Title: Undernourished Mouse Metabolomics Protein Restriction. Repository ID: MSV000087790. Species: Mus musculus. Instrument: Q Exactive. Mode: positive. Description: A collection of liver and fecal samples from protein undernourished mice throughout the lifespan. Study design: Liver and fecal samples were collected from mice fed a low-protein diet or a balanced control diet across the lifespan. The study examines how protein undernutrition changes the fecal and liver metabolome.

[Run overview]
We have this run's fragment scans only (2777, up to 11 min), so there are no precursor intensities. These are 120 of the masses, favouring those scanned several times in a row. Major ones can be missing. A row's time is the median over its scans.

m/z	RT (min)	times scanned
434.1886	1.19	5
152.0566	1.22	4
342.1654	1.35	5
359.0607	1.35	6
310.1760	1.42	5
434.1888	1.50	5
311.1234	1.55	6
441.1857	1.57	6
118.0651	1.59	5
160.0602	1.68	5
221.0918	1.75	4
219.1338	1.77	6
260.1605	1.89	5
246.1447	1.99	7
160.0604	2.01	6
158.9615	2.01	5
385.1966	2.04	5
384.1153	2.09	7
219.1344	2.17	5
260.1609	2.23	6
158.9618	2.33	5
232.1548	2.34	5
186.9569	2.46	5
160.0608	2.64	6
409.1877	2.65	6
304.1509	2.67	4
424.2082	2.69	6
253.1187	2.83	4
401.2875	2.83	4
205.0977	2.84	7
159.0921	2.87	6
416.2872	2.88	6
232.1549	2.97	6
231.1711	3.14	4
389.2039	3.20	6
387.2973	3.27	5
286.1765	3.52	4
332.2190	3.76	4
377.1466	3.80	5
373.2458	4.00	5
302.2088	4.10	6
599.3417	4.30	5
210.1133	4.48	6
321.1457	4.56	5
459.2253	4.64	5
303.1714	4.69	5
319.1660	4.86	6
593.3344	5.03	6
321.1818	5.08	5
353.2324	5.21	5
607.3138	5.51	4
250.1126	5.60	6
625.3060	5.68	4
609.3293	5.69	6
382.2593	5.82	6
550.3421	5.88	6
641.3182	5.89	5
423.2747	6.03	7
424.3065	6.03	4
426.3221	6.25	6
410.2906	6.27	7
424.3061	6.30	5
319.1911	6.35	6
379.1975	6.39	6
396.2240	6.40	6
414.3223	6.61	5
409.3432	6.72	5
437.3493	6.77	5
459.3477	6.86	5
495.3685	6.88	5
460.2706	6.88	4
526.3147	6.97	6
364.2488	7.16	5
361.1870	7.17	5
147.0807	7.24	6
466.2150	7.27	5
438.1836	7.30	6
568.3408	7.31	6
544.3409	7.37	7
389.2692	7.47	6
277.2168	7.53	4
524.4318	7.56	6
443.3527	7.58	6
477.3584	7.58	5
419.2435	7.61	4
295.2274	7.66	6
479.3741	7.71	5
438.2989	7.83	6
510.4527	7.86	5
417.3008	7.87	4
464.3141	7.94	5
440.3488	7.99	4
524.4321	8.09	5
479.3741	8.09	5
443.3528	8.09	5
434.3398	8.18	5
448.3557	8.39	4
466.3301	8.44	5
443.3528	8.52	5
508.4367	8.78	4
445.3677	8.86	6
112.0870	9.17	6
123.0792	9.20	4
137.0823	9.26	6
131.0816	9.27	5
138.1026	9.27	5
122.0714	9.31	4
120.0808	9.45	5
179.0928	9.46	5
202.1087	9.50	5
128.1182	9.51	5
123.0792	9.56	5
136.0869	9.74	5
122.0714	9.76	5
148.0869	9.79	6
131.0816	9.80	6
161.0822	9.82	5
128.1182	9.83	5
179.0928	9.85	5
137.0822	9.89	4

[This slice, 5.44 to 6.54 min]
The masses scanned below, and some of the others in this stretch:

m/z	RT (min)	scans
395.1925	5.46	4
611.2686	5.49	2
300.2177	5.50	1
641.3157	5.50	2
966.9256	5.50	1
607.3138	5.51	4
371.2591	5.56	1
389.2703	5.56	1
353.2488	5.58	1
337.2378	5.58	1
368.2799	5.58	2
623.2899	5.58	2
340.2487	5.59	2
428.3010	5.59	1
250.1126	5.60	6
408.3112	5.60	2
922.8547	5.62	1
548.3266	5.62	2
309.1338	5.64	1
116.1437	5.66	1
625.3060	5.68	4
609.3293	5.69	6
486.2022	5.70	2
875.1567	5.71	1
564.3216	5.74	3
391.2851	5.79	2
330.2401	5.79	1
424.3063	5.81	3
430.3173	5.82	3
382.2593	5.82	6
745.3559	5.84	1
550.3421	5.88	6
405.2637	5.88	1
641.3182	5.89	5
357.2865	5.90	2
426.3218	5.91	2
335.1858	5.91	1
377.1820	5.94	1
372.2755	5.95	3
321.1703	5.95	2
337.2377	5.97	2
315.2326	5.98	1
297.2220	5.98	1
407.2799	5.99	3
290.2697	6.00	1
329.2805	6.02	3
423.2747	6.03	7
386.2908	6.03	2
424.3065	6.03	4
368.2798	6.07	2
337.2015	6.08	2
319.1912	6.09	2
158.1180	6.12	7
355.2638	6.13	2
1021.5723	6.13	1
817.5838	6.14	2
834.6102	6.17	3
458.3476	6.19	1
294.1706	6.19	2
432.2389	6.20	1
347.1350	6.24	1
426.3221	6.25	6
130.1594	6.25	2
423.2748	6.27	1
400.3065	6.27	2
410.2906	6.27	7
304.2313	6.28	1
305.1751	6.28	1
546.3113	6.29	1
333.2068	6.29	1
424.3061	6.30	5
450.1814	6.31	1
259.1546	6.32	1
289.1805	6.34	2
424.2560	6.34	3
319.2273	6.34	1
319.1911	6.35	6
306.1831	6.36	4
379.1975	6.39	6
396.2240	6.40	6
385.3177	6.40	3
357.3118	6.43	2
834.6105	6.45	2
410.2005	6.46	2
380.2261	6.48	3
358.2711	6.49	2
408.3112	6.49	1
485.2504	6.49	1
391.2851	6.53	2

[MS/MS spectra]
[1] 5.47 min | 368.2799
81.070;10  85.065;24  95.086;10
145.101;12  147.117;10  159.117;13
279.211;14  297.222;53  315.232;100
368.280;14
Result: Level 3: related to the [M+NH4]+ ion of 3-Dehydrocholic acid, CC(CCC(=O)O)C1CCC2C3C(O)CC4CC(=O)CCC4(C)C3CC(O)C12C, with -C3H4O (-56.0262 Da). 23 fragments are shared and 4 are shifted. Likely C21H34O4, observed as [M+NH4]+. The link is tentative.
Peak assignments:
- 81.070: C6H9+
- 95.086: C7H11+
- 145.101: C11H13+
- 147.117: C11H15+
- 159.117: C12H15+
- 279.211: C21H27+
- 297.222: C21H29O+
- 315.232: C21H31O2+ (loss of 2 H2O + NH3)
- 368.280: precursor

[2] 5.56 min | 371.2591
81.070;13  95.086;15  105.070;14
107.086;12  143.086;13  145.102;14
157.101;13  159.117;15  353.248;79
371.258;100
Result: Composition C24H35O3+; not identified further. Estimated probability 1.00.
Peak assignments:
- 81.070: C6H9+
- 95.086: C7H11+
- 105.070: C8H9+
- 107.086: C8H11+
- 143.086: C11H11+
- 145.102: C11H13+
- 157.101: C12H13+
- 159.117: C12H15+
- 353.248: C24H33O2+ (loss of H2O)
- 371.258: precursor

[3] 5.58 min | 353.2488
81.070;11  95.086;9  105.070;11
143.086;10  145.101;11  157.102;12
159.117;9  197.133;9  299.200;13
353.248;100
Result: Tentative composition C24H33O2+. May be an in-source fragment. Estimated probability 0.81.
Peak assignments:
- 81.070: C6H9+
- 95.086: C7H11+
- 105.070: C8H9+
- 143.086: C11H11+
- 145.101: C11H13+
- 157.102: C12H13+
- 159.117: C12H15+
- 197.133: C15H17+
- 299.200: C20H27O2+ (loss of C4H6)
- 353.248: precursor

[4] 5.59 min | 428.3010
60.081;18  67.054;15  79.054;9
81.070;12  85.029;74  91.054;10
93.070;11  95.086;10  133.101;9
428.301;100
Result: Lipid: CAR 16:2;O2 (C23H41NO6, [M+H]+). The places of the oxygens and of any double bond are not determined.
Peak assignments:
- 60.081: C3H10N+
- 67.054: C5H7+
- 79.054: C6H7+
- 81.070: C6H9+
- 85.029: C4H5O2+
- 91.054: C7H7+
- 93.070: C7H9+
- 95.086: C7H11+
- 133.101: C10H13+
- 428.301: precursor

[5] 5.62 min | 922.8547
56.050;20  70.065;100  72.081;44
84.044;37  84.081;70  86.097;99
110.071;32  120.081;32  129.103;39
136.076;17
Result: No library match. No confident formula. Low-mass fragments fit 136.076 C8H10NO+, 129.103 C6H13N2O+, 120.081 C8H10N+, 110.071 C5H8N3+, 86.097 C5H12N+, 84.081 C5H10N+, 84.044 C4H6NO+, 72.081 C4H10N+, 70.065 C4H8N+, 56.050 C3H6N+.

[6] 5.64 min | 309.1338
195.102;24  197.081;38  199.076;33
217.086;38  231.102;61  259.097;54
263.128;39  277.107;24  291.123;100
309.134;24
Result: Likely formula C16H20O6 ([M+H]+, ion C16H21O6+). Estimated probability 0.93. Class: Prenol lipids.
Peak assignments:
- 195.102: C11H15O3+
- 197.081: C10H13O4+
- 199.076: C13H11O2+
- 217.086: C13H13O3+ (loss of C3H8O3)
- 231.102: C14H15O3+ (loss of C2H6O3)
- 259.097: C15H15O4+
- 263.128: C15H19O4+ (loss of CH2O2)
- 277.107: C15H17O5+ (loss of CH4O)
- 291.123: C16H19O5+ (loss of H2O)
- 309.134: precursor

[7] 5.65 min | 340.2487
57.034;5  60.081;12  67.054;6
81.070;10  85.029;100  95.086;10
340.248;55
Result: Fragments are those of a acylcarnitine. Mass fits CAR 12:2, C19H33NO4, as [M+H]+. Double-bond position and branching are not determined.
Peak assignments:
- 57.034: C3H5O+
- 60.081: C3H10N+
- 67.054: C5H7+
- 81.070: C6H9+
- 85.029: C4H5O2+
- 95.086: C7H11+
- 340.248: precursor

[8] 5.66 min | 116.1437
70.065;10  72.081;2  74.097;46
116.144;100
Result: Likely formula C7H17N ([M+H]+, ion C7H18N+). Estimated probability 0.89.
Peak assignments:
- 72.081: C4H10N+ (loss of C3H8)
- 74.097: C4H12N+ (loss of C3H6)
- 116.144: precursor
Structure candidates for C7H17N [M+H]+, most likely first:
- 17% Butylisopropylamine, CCCCNC(C)C
- 3% methanidyl(dipropyl)azanium, [CH2-][NH+](CCC)CCC
- 80% not listed

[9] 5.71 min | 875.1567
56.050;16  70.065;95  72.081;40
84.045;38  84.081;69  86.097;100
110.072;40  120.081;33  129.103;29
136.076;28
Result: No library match. No confident formula. Low-mass fragments fit 136.076 C8H10NO+, 129.103 C6H13N2O+, 120.081 C8H10N+, 110.072 C5H8N3+, 86.097 C5H12N+, 84.081 C5H10N+, 84.045 C4H6NO+, 72.081 C4H10N+, 70.065 C4H8N+, 56.050 C3H6N+.

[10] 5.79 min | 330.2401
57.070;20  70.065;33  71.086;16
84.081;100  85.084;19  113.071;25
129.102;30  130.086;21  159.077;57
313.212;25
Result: Likely formula C16H31N3O4 ([M+H]+, ion C16H32N3O4+). Estimated probability 0.93.
Peak assignments:
- 57.070: C4H9+
- 70.065: C4H8N+
- 71.086: C5H11+
- 84.081: C5H10N+
- 113.071: C5H9N2O+
- 129.102: C6H13N2O+
- 130.086: C6H12NO2+
- 159.077: C6H11N2O3+
- 313.212: C16H29N2O4+ (loss of NH3)
Structure candidates for C16H31N3O4 [M+H]+, most likely first:
- 13% 5-(carbamoylamino)-2-(decanoylamino)pentanoic acid, CCCCCCCCCC(=O)NC(CCCNC(N)=O)C(=O)O (in silico)
- 87% not listed

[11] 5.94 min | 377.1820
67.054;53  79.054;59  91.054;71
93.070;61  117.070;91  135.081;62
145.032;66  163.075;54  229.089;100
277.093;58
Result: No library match. Ranked ion formulas (unconfirmed): C18H33O4S2+ 0.34; C18H25N4O5+ 0.21. Low-mass fragments fit 135.081 C9H11O+, 117.070 C9H9+, 93.070 C7H9+, 91.054 C7H7+, 79.054 C6H7+, 67.054 C5H7+.

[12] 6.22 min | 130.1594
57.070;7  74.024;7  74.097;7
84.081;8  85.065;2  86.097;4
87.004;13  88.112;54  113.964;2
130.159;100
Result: Composition C8H20N+; not identified further. Estimated probability 1.00.
Peak assignments:
- 57.070: C4H9+ (loss of C4H11N)
- 74.097: C4H12N+ (loss of C4H8)
- 86.097: C5H12N+ (loss of C3H8)
- 88.112: C5H14N+ (loss of C3H6)
- 130.159: precursor

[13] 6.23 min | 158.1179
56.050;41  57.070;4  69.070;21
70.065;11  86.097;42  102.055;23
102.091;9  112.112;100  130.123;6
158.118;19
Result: Likely formula C8H15NO2 ([M+H]+, ion C8H16NO2+). Estimated probability 0.87.
Peak assignments:
- 56.050: C3H6N+
- 57.070: C4H9+
- 69.070: C5H9+ (loss of C3H7NO2)
- 70.065: C4H8N+ (loss of C4H8O2)
- 86.097: C5H12N+ (loss of C3H4O2)
- 102.055: C4H8NO2+ (loss of C4H8)
- 102.091: C5H12NO+ (loss of C3H4O)
- 112.112: C7H14N+ (loss of CH2O2)
- 130.123: C7H16NO+ (loss of CO)
- 158.118: precursor
Structure candidates for C8H15NO2 [M+H]+, most likely first:
- 13% 2-(ethenylamino)-4-methylpentanoic acid, C=CNC(CC(C)C)C(=O)O
- 4% 2-methyl-4-(2-methylpropyl)-1,3-oxazolidin-5-one, CC(C)CC1NC(C)OC1=O
- 83% not listed

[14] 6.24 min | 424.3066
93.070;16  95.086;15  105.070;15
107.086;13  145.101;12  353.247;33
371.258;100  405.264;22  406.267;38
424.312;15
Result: Likely formula C24H38O5 ([M+NH4]+, ion C24H42NO5+). Estimated probability 0.99.
Peak assignments:
- 93.070: C7H9+
- 95.086: C7H11+
- 105.070: C8H9+
- 107.086: C8H11+
- 145.101: C11H13+
- 353.247: C24H33O2+
- 371.258: C24H35O3+ (loss of 2 H2O + NH3)
Structure candidates for C24H38O5 [M+NH4]+, most likely first:
- 44% 3-Dehydrocholic acid, CC(CCC(=O)O)C1CCC2C3C(O)CC4CC(=O)CCC4(C)C3CC(O)C12C
- 7% CC(CCC(=O)O)C1CCC2C3CCC4CC(O)CC(=O)C4(C)C3CC(O)C12C
- 4% 6beta,12alpha-Dihydroxy-3-oxo-5beta-cholan-24-oic Acid, CC(CCC(=O)O)C1CCC2C3CC(O)C4CC(=O)CCC4(C)C3CC(O)C12C
- 45% not listed

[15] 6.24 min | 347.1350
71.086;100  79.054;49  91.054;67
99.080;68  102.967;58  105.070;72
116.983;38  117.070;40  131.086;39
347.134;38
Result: Tentative composition C15H23O9+. Estimated probability 0.54.
Peak assignments:
- 71.086: C5H11+
- 79.054: C6H7+
- 91.054: C7H7+
- 99.080: C6H11O+
- 105.070: C8H9+
- 116.983: C3HO5+
- 117.070: C9H9+
- 131.086: C10H11+
- 347.134: precursor

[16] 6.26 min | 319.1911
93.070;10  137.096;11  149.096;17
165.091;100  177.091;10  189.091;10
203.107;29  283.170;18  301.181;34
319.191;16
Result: Likely formula C19H26O4 ([M+H]+, ion C19H27O4+). Estimated probability 0.86.
Peak assignments:
- 93.070: C7H9+
- 137.096: C9H13O+
- 149.096: C10H13O+
- 165.091: C10H13O2+
- 177.091: C11H13O2+
- 189.091: C12H13O2+
- 203.107: C13H15O2+
- 283.170: C19H23O2+ (loss of 2 H2O)
- 301.181: C19H25O3+ (loss of H2O)
- 319.191: precursor
Structure candidates for C19H26O4 [M+H]+, most likely first:
- 12% Cc1c(C)c2c(c(C)c1O)C=CC(C)(CCCC(C)C(=O)O)O2 (in silico)
- 88% not listed

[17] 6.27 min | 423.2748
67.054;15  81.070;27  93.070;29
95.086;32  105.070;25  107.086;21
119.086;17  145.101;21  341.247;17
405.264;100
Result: Tentative composition C24H39O6+. Estimated probability 0.79.
Peak assignments:
- 67.054: C5H7+
- 81.070: C6H9+
- 93.070: C7H9+
- 95.086: C7H11+
- 105.070: C8H9+
- 107.086: C8H11+
- 119.086: C9H11+
- 145.101: C11H13+
- 341.247: C23H33O2+
- 405.264: C24H37O5+ (loss of H2O)

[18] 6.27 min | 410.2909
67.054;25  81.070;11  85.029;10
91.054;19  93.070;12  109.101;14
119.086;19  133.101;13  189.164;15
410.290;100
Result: Lipid: CAR 16:3;O (C23H39NO5, [M+H]+). The places of the oxygens and of any double bond are not determined.
Peak assignments:
- 67.054: C5H7+
- 81.070: C6H9+
- 85.029: C4H5O2+
- 91.054: C7H7+
- 93.070: C7H9+
- 109.101: C8H13+
- 119.086: C9H11+
- 133.101: C10H13+
- 189.164: C14H21+
- 410.290: precursor

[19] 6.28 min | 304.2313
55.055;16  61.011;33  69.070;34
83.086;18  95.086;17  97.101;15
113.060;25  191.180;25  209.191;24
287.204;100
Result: Composition C16H34NO2S+; not identified further. Estimated probability 0.92.
Peak assignments:
- 55.055: C4H7+
- 61.011: C2H5S+
- 69.070: C5H9+
- 83.086: C6H11+
- 95.086: C7H11+
- 97.101: C7H13+
- 113.060: C6H9O2+
- 191.180: C14H23+
- 209.191: C14H25O+
- 287.204: C16H31O2S+ (loss of NH3)

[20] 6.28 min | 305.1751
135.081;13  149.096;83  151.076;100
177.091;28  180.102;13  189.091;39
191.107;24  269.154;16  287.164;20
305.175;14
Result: Composition C18H25O4+; not identified further. Estimated probability 1.00.
Peak assignments:
- 135.081: C9H11O+
- 149.096: C10H13O+
- 151.076: C9H11O2+
- 177.091: C11H13O2+
- 189.091: C12H13O2+
- 191.107: C12H15O2+
- 269.154: C18H21O2+ (loss of 2 H2O)
- 287.164: C18H23O3+ (loss of H2O)
- 305.175: precursor

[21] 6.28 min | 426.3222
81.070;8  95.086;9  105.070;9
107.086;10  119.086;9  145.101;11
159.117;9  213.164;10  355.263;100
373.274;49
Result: Putatively cholic acid (C24H40O5, [M+NH4]+): CC(CCC(=O)O)C1CCC2C3C(O)CC4CC(O)CCC4(C)C3CC(O)C12C.
Peak assignments:
- 81.070: C6H9+
- 95.086: C7H11+
- 105.070: C8H9+
- 107.086: C8H11+
- 119.086: C9H11+
- 145.101: C11H13+
- 159.117: C12H15+
- 213.164: C16H21+
- 355.263: C24H35O2+
- 373.274: C24H37O3+ (loss of 2 H2O + NH3)

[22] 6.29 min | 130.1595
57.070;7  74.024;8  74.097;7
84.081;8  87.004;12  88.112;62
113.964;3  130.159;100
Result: Composition C8H20N+; not identified further. Estimated probability 1.00.
Peak assignments:
- 57.070: C4H9+ (loss of C4H11N)
- 74.097: C4H12N+ (loss of C4H8)
- 88.112: C5H14N+ (loss of C3H6)
- 130.159: precursor

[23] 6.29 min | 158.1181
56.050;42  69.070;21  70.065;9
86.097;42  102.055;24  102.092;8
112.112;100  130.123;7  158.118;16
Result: Likely formula C8H15NO2 ([M+H]+, ion C8H16NO2+). Estimated probability 0.87.
Peak assignments:
- 56.050: C3H6N+
- 69.070: C5H9+ (loss of C3H7NO2)
- 70.065: C4H8N+ (loss of C4H8O2)
- 86.097: C5H12N+ (loss of C3H4O2)
- 102.055: C4H8NO2+ (loss of C4H8)
- 102.092: C5H12NO+ (loss of C3H4O)
- 112.112: C7H14N+ (loss of CH2O2)
- 130.123: C7H16NO+ (loss of CO)
- 158.118: precursor
Structure candidates for C8H15NO2 [M+H]+, most likely first:
- 13% 2-(ethenylamino)-4-methylpentanoic acid, C=CNC(CC(C)C)C(=O)O
- 4% 2-methyl-4-(2-methylpropyl)-1,3-oxazolidin-5-one, CC(C)CC1NC(C)OC1=O
- 83% not listed

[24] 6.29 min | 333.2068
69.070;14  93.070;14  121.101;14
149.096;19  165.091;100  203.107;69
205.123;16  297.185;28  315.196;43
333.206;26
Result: Composition C20H29O4+; not identified further. Estimated probability 1.00.
Peak assignments:
- 69.070: C5H9+
- 93.070: C7H9+
- 121.101: C9H13+
- 149.096: C10H13O+
- 165.091: C10H13O2+
- 203.107: C13H15O2+
- 205.123: C13H17O2+
- 297.185: C20H25O2+ (loss of 2 H2O)
- 315.196: C20H27O3+ (loss of H2O)
- 333.206: precursor

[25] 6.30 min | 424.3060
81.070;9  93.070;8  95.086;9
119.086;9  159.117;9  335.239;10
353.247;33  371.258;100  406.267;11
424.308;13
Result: [M+NH4]+ of C24H38O5. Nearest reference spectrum 3-Dehydrocholic acid, CC(CCC(=O)O)C1CCC2C3C(O)CC4CC(=O)CCC4(C)C3CC(O)C12C; the fit is partial, so an isomer is as likely.
Peak assignments:
- 81.070: C6H9+
- 93.070: C7H9+
- 95.086: C7H11+
- 119.086: C9H11+
- 159.117: C12H15+
- 335.239: C24H31O+
- 353.247: C24H33O2+
- 371.258: C24H35O3+ (loss of 2 H2O + NH3)
- 424.308: precursor

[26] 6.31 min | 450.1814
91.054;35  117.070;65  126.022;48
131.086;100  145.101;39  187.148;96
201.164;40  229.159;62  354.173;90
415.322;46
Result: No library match. Ranked ion formulas (unconfirmed): C28H24N3O3+ 0.48. Low-mass fragments fit 145.101 C11H13+, 131.086 C10H11+, 117.070 C9H9+, 91.054 C7H7+.

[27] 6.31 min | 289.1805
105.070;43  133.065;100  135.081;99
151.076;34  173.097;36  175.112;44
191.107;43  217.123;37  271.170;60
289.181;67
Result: Composition C18H25O3+; not identified further. Estimated probability 1.00.
Peak assignments:
- 105.070: C8H9+
- 133.065: C9H9O+
- 135.081: C9H11O+
- 151.076: C9H11O2+
- 173.097: C12H13O+
- 175.112: C12H15O+
- 191.107: C12H15O2+ (loss of C6H10O)
- 217.123: C14H17O2+ (loss of C4H8O)
- 271.170: C18H23O2+ (loss of H2O)
- 289.181: precursor

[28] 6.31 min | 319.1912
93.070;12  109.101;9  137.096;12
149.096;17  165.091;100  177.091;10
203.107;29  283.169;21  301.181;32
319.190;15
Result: Likely formula C19H26O4 ([M+H]+, ion C19H27O4+). Estimated probability 0.86.
Peak assignments:
- 93.070: C7H9+
- 109.101: C8H13+
- 137.096: C9H13O+
- 149.096: C10H13O+
- 165.091: C10H13O2+
- 177.091: C11H13O2+
- 203.107: C13H15O2+
- 283.169: C19H23O2+ (loss of 2 H2O)
- 301.181: C19H25O3+ (loss of H2O)
- 319.190: precursor
Structure candidates for C19H26O4 [M+H]+, most likely first:
- 12% Cc1c(C)c2c(c(C)c1O)C=CC(C)(CCCC(C)C(=O)O)O2 (in silico)
- 88% not listed

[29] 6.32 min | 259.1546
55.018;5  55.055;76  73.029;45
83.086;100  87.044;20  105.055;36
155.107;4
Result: Tentative composition C13H23O5+. Estimated probability 0.71.
Peak assignments:
- 55.018: C3H3O+
- 55.055: C4H7+
- 73.029: C3H5O2+
- 83.086: C6H11+
- 87.044: C4H7O2+
- 105.055: C4H9O3+
- 155.107: C9H15O2+

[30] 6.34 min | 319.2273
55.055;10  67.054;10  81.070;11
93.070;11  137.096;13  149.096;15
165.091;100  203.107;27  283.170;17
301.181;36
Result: Composition C20H31O3+; not identified further. Estimated probability 0.99.
Peak assignments:
- 55.055: C4H7+
- 67.054: C5H7+
- 81.070: C6H9+
- 93.070: C7H9+
- 137.096: C9H13O+
- 149.096: C10H13O+
- 165.091: C10H13O2+
- 203.107: C13H15O2+
Structure candidates for C20H32O4 [M+H-H2O]+, most likely first:
- 24% CC1(C(=O)O)CCCC2(C)C3CCC4CC3(CCC12)CC4(O)CO
- 76% not listed

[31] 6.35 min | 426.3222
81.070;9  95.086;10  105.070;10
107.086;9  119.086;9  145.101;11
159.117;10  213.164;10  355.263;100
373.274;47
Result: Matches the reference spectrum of cholic acid. Formula C24H40O5, ion [M+NH4]+, structure CC(CCC(=O)O)C1CCC2C3C(O)CC4CC(O)CCC4(C)C3CC(O)C12C.
Peak assignments:
- 81.070: C6H9+
- 95.086: C7H11+
- 105.070: C8H9+
- 107.086: C8H11+
- 119.086: C9H11+
- 145.101: C11H13+
- 159.117: C12H15+
- 213.164: C16H21+
- 355.263: C24H35O2+
- 373.274: C24H37O3+ (loss of 2 H2O + NH3)

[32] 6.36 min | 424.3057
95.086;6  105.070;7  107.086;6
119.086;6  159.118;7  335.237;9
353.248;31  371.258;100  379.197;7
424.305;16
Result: Level 3: C24H38O5 | [M+NH4]+ | 3-Dehydrocholic acid or isomer | CC(CCC(=O)O)C1CCC2C3C(O)CC4CC(=O)CCC4(C)C3CC(O)C12C.
Peak assignments:
- 95.086: C7H11+
- 105.070: C8H9+
- 107.086: C8H11+
- 119.086: C9H11+
- 159.118: C12H15+
- 335.237: C24H31O+
- 353.248: C24H33O2+
- 371.258: C24H35O3+ (loss of 2 H2O + NH3)
- 424.305: precursor

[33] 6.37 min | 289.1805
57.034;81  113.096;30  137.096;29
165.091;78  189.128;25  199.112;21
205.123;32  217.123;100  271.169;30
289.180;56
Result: Composition C18H25O3+; not identified further. Estimated probability 0.99.
Peak assignments:
- 57.034: C3H5O+
- 113.096: C7H13O+
- 137.096: C9H13O+
- 165.091: C10H13O2+
- 189.128: C13H17O+
- 199.112: C14H15O+ (loss of C4H10O2)
- 205.123: C13H17O2+ (loss of C5H8O)
- 217.123: C14H17O2+ (loss of C4H8O)
- 271.169: C18H23O2+ (loss of H2O)
- 289.180: precursor

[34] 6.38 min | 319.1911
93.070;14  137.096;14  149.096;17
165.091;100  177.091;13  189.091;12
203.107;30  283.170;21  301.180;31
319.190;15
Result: Likely formula C19H26O4 ([M+H]+, ion C19H27O4+). Estimated probability 0.86.
Peak assignments:
- 93.070: C7H9+
- 137.096: C9H13O+
- 149.096: C10H13O+
- 165.091: C10H13O2+
- 177.091: C11H13O2+
- 189.091: C12H13O2+
- 203.107: C13H15O2+
- 283.170: C19H23O2+ (loss of 2 H2O)
- 301.180: C19H25O3+ (loss of H2O)
- 319.190: precursor
Structure candidates for C19H26O4 [M+H]+, most likely first:
- 12% Cc1c(C)c2c(c(C)c1O)C=CC(C)(CCCC(C)C(=O)O)O2 (in silico)
- 88% not listed

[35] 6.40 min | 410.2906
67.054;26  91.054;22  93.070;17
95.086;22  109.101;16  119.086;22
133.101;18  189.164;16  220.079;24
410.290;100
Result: Lipid: CAR 16:3;O (C23H39NO5, [M+H]+). Only the carbons, unsaturation and extra oxygens of the chain are known.
Peak assignments:
- 67.054: C5H7+
- 91.054: C7H7+
- 93.070: C7H9+
- 95.086: C7H11+
- 109.101: C8H13+
- 119.086: C9H11+
- 133.101: C10H13+
- 189.164: C14H21+
- 410.290: precursor

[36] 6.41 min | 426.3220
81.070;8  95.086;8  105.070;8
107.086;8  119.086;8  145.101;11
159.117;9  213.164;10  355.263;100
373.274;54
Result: Level 2: cholic acid | C24H40O5 | [M+NH4]+ | CC(CCC(=O)O)C1CCC2C3C(O)CC4CC(O)CCC4(C)C3CC(O)C12C No standard was run, so an isomer is possible.
Peak assignments:
- 81.070: C6H9+
- 95.086: C7H11+
- 105.070: C8H9+
- 107.086: C8H11+
- 119.086: C9H11+
- 145.101: C11H13+
- 159.117: C12H15+
- 213.164: C16H21+
- 355.263: C24H35O2+
- 373.274: C24H37O3+ (loss of 2 H2O + NH3)

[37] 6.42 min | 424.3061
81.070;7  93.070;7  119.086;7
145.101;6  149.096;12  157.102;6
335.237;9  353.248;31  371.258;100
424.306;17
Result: Level 3: C24H38O5 | [M+NH4]+ | 3-Dehydrocholic acid or isomer | CC(CCC(=O)O)C1CCC2C3C(O)CC4CC(=O)CCC4(C)C3CC(O)C12C.
Peak assignments:
- 81.070: C6H9+
- 93.070: C7H9+
- 119.086: C9H11+
- 145.101: C11H13+
- 157.102: C12H13+
- 335.237: C24H31O+
- 353.248: C24H33O2+
- 371.258: C24H35O3+ (loss of 2 H2O + NH3)
- 424.306: precursor

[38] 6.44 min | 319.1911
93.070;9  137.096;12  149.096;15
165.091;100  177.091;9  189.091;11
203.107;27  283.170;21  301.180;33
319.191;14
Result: Composition C19H27O4+; not identified further. Estimated probability 1.00.
Peak assignments:
- 93.070: C7H9+
- 137.096: C9H13O+
- 149.096: C10H13O+
- 165.091: C10H13O2+
- 177.091: C11H13O2+
- 189.091: C12H13O2+
- 203.107: C13H15O2+
- 283.170: C19H23O2+ (loss of 2 H2O)
- 301.180: C19H25O3+ (loss of H2O)
- 319.191: precursor

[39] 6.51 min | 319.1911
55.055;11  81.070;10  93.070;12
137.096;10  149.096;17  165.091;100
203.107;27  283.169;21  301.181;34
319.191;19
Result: Composition C19H27O4+; not identified further. Estimated probability 1.00.
Peak assignments:
- 55.055: C4H7+
- 81.070: C6H9+
- 93.070: C7H9+
- 137.096: C9H13O+
- 149.096: C10H13O+
- 165.091: C10H13O2+
- 203.107: C13H15O2+
- 283.169: C19H23O2+ (loss of 2 H2O)
- 301.181: C19H25O3+ (loss of H2O)
- 319.191: precursor

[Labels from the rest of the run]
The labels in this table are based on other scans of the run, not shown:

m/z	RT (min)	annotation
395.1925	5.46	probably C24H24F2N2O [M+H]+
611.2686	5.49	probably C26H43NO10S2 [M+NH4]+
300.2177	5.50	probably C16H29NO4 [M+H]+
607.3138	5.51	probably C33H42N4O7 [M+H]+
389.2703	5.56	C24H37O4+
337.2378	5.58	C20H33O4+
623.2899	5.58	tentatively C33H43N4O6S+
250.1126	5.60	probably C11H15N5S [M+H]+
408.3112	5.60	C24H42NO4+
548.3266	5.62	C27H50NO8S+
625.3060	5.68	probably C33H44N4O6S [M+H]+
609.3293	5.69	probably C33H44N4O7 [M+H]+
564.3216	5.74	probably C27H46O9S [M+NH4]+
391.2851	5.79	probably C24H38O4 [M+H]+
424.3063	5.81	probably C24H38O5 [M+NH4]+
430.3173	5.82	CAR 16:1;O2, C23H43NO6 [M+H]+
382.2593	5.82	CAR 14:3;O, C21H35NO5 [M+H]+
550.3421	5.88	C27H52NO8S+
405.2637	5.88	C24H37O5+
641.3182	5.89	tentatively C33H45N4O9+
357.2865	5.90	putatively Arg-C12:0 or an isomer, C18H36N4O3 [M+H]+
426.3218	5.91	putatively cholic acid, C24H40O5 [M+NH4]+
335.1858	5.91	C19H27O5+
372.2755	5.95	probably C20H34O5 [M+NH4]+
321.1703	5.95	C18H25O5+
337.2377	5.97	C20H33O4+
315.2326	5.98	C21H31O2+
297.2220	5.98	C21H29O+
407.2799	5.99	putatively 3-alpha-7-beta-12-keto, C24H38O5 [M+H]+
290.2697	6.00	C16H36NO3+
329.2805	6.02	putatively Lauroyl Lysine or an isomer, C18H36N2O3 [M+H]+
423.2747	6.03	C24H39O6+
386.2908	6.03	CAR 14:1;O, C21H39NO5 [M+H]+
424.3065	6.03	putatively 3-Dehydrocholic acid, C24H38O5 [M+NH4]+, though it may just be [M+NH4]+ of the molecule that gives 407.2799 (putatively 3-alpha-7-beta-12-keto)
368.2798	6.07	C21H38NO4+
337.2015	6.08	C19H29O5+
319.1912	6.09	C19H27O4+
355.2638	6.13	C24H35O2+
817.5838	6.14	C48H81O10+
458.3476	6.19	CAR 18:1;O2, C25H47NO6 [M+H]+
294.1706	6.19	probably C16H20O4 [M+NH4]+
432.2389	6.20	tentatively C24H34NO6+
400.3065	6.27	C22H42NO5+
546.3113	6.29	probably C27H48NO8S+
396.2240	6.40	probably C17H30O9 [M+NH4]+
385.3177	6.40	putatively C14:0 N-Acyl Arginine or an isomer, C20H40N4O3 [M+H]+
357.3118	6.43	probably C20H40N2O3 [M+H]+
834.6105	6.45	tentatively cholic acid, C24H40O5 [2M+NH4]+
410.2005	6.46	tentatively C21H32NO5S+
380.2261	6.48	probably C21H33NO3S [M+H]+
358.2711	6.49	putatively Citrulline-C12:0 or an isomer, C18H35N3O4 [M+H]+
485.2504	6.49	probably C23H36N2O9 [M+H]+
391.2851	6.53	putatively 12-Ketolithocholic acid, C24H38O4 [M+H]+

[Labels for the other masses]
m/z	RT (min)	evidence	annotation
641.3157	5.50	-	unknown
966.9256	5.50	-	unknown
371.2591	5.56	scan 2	C24H35O3+
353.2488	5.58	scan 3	tentatively C24H33O2+
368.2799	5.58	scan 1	probably C21H34O4 [M+NH4]+
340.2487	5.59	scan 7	CAR 12:2, C19H33NO4 [M+H]+
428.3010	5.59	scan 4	CAR 16:2;O2, C23H41NO6 [M+H]+
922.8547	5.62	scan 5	unknown
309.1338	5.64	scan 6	probably C16H20O6 [M+H]+
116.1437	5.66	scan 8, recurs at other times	probably C7H17N [M+H]+ (perhaps background, or a peak's tail)
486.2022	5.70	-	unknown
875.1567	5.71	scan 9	unknown
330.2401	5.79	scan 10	probably C16H31N3O4 [M+H]+
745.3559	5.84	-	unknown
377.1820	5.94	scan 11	unknown
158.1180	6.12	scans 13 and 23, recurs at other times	probably C8H15NO2 [M+H]+ (perhaps background, or a peak's tail)
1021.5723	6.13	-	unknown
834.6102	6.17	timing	probably [2M+NH4]+ of the molecule that gives 426.3221 (putatively cholic acid)
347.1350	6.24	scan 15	tentatively C15H23O9+
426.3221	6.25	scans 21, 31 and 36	putatively cholic acid, C24H40O5 [M+NH4]+
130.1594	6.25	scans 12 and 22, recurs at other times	C8H20N+ (perhaps background, or a peak's tail)
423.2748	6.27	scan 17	tentatively C24H39O6+
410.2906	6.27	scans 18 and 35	CAR 16:3;O, C23H39NO5 [M+H]+
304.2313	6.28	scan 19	C16H34NO2S+
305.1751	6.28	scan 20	C18H25O4+
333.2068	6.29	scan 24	C20H29O4+
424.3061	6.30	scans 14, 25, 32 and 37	tentatively 3-Dehydrocholic acid or an isomer, C24H38O5 [M+NH4]+
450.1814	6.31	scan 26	unknown
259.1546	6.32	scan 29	tentatively C13H23O5+
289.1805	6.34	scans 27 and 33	C18H25O3+
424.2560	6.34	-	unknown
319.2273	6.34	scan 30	C20H31O3+
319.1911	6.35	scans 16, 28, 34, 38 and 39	probably C19H26O4 [M+H]+
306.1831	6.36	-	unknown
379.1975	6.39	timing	probably [M+H]+ of the molecule that gives 396.2240 (C17H30O9)
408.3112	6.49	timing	probably [M+NH4]+ of the molecule that gives 391.2851 (putatively 12-Ketolithocholic acid)

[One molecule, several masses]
- At 6.25 min, 2 masses probably come from one molecule, putatively cholic acid (C24H40O5): 426.3221 [M+NH4]+ and 834.6102 [2M+NH4]+.
- At 6.40 min, 2 masses probably come from one molecule, C17H30O9: 396.2240 [M+NH4]+ and 379.1975 [M+H]+.
- At 6.53 min, 2 masses probably come from one molecule, putatively 12-Ketolithocholic acid (C24H38O4): 391.2851 [M+H]+ and 408.3112 [M+NH4]+.